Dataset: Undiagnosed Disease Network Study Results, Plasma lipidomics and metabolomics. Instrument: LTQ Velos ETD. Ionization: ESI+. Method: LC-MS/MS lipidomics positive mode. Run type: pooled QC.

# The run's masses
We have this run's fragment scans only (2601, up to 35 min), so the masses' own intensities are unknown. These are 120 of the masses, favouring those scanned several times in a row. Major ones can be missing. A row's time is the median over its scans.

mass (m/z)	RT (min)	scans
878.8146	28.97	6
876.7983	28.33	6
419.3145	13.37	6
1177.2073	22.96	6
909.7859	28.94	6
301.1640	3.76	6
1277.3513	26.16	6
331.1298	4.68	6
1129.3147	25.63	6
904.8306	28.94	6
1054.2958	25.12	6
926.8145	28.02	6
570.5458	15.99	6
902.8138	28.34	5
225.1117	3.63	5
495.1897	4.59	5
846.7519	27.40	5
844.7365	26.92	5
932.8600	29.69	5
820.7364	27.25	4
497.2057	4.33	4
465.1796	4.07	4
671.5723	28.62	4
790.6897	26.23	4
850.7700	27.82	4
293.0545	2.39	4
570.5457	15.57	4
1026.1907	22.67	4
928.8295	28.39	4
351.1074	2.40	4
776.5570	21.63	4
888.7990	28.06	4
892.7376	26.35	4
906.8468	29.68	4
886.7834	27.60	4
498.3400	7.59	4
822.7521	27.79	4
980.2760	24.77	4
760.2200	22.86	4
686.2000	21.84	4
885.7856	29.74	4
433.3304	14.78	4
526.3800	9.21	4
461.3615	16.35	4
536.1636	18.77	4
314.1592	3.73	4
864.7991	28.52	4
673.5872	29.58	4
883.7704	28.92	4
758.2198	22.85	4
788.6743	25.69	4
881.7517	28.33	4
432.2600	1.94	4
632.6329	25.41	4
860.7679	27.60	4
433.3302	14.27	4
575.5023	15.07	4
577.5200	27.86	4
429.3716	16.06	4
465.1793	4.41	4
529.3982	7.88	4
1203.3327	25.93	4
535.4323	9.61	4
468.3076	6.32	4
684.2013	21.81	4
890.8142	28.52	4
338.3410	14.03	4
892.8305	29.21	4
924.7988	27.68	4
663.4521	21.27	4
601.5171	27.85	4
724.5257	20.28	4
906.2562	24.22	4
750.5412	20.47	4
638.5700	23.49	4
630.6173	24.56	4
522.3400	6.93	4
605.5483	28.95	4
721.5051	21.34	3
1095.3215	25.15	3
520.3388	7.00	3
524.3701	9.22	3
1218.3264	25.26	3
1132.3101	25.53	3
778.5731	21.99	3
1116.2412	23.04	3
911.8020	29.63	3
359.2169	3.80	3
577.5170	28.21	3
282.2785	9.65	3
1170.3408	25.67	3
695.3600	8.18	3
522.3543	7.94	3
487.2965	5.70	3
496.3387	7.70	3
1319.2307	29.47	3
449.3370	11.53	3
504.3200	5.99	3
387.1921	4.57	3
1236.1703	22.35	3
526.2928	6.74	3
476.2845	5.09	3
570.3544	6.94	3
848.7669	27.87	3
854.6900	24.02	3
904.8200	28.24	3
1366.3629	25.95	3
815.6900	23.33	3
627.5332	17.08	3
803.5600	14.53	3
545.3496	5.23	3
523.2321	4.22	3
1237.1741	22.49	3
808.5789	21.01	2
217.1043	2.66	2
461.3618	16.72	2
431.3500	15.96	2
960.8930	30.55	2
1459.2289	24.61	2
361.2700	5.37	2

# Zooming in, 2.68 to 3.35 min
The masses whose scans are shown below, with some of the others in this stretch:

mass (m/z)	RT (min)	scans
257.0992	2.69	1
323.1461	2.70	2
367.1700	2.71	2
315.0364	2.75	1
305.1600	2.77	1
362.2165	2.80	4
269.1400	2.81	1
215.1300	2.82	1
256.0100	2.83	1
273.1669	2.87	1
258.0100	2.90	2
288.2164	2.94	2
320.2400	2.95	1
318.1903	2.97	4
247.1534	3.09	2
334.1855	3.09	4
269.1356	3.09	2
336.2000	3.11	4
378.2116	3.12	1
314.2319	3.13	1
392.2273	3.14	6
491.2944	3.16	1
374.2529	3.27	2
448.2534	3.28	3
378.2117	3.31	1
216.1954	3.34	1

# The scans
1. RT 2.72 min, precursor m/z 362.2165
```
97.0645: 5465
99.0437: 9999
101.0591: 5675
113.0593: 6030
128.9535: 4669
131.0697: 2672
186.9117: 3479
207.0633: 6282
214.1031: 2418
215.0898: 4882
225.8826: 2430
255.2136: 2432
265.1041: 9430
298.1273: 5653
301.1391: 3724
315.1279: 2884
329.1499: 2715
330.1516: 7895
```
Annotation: Best ion formula, uncertain: C17H32NO7+.

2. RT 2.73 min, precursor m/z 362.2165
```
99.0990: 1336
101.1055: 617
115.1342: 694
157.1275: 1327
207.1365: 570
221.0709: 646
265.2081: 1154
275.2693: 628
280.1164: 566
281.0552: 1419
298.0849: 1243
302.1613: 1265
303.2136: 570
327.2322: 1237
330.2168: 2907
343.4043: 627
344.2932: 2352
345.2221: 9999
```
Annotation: Best ion formula, uncertain: C17H32NO7+. This scan alone may not settle the call.

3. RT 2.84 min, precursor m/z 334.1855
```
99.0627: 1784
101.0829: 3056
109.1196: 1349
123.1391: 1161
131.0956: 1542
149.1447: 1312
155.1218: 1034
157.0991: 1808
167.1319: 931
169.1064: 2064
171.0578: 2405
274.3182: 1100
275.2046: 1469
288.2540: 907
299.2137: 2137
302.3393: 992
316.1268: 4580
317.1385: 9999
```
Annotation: The ion is C15H28NO7+. This scan alone may not settle the call. Some main peaks are unassigned, so the spectrum may be mixed.

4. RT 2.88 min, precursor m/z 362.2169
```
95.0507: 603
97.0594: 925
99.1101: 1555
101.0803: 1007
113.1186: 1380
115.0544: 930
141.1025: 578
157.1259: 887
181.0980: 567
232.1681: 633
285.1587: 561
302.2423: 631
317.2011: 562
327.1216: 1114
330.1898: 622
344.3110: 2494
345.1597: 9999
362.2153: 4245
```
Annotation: The ion is C17H32NO7+. This scan alone may not settle the call.

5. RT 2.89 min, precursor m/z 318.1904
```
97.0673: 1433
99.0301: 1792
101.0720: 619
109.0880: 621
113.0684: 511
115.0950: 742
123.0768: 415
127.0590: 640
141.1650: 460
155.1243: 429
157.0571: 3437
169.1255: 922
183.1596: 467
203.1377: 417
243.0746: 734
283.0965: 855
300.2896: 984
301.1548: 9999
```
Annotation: The ion is C15H28NO6+. This scan alone may not settle the call.

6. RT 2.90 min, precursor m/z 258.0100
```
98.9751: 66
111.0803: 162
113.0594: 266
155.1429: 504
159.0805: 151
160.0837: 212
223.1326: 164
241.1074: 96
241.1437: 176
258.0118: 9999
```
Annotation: Unknown.

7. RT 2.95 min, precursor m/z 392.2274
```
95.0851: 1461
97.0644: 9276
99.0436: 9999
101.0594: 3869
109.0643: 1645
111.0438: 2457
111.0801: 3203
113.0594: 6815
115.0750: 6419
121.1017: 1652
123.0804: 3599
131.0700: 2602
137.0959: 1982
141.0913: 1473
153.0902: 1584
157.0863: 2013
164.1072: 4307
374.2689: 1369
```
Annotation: Best ion formula, uncertain: C18H34NO8+.

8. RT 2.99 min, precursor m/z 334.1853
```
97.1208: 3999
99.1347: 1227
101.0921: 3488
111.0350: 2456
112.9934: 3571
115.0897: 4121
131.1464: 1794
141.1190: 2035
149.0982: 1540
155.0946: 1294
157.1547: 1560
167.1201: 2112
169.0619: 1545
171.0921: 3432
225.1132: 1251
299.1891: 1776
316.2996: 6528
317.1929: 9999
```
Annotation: The ion is C15H28NO7+. This scan alone may not settle the call. Some main peaks are unassigned, so the spectrum may be mixed.

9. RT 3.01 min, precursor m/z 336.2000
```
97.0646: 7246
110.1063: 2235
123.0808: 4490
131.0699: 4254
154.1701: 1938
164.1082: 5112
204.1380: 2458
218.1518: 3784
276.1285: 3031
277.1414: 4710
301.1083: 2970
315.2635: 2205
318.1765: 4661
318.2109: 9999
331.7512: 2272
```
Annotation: Best ion formula, uncertain: C15H30NO7+. This ion alone may not settle the call.

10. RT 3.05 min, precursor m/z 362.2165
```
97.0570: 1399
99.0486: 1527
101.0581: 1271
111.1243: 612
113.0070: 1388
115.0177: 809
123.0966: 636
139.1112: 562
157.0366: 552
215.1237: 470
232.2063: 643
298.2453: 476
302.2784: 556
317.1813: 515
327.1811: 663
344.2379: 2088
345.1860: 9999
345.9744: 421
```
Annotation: The ion is C17H32NO7+. This scan alone may not settle the call.

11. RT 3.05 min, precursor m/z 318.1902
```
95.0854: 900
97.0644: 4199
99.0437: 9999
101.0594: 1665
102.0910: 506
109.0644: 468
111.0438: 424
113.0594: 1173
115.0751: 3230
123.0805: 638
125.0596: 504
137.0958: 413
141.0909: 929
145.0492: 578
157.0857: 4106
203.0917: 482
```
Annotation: Likely formula C15H24O6 ([M+NH4]+, ion C15H28NO6+).
Ranked candidates for C15H24O6 [M+NH4]+:
11% CC=COC1C(C2COC(C)(C)O2)OC2OC(C)(C)OC21
89% something else

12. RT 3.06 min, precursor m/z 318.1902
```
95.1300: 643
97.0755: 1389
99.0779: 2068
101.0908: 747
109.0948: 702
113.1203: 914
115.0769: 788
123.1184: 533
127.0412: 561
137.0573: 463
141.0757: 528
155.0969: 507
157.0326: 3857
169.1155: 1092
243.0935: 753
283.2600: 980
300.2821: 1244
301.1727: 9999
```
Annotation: The ion is C15H28NO6+. This scan alone may not settle the call. Some main peaks are unassigned, so the spectrum may be mixed.

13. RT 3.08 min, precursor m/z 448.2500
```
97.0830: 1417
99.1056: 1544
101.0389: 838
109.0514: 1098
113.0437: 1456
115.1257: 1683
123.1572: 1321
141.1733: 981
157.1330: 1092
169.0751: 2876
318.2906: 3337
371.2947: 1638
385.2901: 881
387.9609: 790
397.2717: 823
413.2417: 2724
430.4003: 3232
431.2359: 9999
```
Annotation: Small ions: 157.1330 C8H17N2O+, 101.0389 C8H5+.

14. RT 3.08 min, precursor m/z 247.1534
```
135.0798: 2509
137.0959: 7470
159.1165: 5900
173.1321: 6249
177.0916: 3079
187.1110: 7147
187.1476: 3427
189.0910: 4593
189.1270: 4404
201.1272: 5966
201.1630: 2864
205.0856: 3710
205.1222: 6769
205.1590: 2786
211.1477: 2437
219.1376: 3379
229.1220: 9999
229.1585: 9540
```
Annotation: Best ion formula, uncertain: C12H23O5+. The call may need more than this one scan.

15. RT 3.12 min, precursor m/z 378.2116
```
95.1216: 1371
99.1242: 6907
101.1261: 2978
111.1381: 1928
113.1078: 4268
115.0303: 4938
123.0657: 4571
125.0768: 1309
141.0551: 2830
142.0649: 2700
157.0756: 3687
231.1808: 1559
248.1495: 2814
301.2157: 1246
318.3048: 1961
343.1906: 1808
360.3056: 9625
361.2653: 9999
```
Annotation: Best ion formula, uncertain: C17H32NO8+. This scan alone may not settle the call. Some main peaks are unassigned, so the spectrum may be mixed.

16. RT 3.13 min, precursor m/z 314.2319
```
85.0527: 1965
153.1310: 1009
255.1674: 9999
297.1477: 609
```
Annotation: Best ion formula, uncertain: C17H32NO4+. This scan alone may not settle the call. Some main peaks are unassigned, so the spectrum may be mixed.

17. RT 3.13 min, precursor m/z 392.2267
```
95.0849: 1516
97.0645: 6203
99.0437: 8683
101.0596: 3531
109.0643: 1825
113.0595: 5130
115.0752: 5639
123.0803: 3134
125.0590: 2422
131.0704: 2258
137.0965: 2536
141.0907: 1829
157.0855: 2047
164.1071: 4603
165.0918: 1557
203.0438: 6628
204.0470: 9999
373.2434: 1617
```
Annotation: Small ions: 164.1071 C10H14NO+, 115.0752 C6H11O2+, 113.0595 C6H9O2+, 99.0437 C5H7O2+, 97.0645 C6H9O+.

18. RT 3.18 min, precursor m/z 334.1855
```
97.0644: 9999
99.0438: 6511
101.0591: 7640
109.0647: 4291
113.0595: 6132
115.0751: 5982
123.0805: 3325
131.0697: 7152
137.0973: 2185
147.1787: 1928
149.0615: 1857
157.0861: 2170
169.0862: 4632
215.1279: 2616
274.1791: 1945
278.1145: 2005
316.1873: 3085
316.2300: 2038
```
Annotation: Likely formula C15H24O7 ([M+NH4]+, ion C15H28NO7+). This scan alone may not settle the call.

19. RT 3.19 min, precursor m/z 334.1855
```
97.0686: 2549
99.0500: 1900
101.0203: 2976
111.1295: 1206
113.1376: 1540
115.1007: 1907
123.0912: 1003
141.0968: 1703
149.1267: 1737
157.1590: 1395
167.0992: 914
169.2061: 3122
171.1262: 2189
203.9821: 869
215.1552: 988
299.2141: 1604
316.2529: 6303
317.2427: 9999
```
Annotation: The ion is C15H28NO7+. This scan alone may not settle the call. Some main peaks are unassigned, so the spectrum may be mixed.

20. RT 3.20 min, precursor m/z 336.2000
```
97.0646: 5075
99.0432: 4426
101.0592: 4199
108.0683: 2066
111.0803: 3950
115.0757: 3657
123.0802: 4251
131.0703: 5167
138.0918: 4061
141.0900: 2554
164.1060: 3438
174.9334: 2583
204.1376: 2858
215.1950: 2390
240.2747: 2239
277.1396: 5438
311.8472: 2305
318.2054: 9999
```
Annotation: Best ion formula, uncertain: C15H30NO7+. This ion alone may not settle the call.

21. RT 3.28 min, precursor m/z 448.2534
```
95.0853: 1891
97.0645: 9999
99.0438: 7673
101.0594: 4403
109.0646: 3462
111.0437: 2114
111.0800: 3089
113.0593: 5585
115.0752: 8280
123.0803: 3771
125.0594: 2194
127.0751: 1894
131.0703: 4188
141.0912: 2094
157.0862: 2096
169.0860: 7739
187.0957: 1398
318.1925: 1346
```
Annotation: Best ion formula, uncertain: C21H38NO9+.

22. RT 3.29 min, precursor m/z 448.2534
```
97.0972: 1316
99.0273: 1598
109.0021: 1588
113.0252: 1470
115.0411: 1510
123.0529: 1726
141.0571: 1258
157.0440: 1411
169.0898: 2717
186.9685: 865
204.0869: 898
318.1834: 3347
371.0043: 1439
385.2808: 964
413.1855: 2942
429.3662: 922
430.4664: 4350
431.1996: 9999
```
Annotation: Best ion formula, uncertain: C21H38NO9+. This scan alone may not settle the call.

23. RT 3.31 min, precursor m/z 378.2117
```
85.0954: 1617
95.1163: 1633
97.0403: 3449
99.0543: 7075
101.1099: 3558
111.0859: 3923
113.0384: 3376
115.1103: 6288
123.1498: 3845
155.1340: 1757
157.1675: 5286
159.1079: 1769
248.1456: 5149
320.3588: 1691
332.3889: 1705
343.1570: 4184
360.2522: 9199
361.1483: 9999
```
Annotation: Best ion formula, uncertain: C17H32NO8+. This scan alone may not settle the call. Some main peaks are unassigned, so the spectrum may be mixed.

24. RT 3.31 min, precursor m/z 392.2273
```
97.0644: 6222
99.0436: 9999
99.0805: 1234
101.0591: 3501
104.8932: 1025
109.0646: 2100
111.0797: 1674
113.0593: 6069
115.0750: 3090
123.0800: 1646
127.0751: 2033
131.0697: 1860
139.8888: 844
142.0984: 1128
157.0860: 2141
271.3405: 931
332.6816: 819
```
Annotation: Best ion formula, uncertain: C18H34NO8+.

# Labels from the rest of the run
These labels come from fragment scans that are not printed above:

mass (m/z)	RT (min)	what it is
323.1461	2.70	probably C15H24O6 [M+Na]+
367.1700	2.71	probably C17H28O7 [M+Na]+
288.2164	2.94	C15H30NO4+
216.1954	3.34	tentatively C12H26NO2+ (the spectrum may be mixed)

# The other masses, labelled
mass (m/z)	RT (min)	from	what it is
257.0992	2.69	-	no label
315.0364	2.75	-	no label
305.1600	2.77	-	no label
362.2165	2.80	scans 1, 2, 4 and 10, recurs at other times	tentatively C17H32NO7+ (perhaps background, or a peak's tail)
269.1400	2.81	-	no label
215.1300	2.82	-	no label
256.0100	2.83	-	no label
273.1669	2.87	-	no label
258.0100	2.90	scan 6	no label
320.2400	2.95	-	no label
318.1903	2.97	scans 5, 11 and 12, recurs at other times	probably C15H24O6 [M+NH4]+ (perhaps background, or a peak's tail)
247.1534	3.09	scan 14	tentatively C12H23O5+
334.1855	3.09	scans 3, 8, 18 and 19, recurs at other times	probably C15H24O7 [M+NH4]+ (perhaps background, or a peak's tail)
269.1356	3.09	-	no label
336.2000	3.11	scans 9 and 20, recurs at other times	tentatively C15H30NO7+ (perhaps background, or a peak's tail)
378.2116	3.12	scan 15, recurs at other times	tentatively C17H32NO8+ (the spectrum may be mixed) (perhaps background, or a peak's tail)
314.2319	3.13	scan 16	tentatively C17H32NO4+ (the spectrum may be mixed)
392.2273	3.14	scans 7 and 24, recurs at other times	tentatively C18H34NO8+ (perhaps background, or a peak's tail)
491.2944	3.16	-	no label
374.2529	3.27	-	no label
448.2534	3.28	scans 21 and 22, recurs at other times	tentatively C21H38NO9+ (perhaps background, or a peak's tail)
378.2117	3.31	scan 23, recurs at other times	tentatively C17H32NO8+ (the spectrum may be mixed) (perhaps background, or a peak's tail)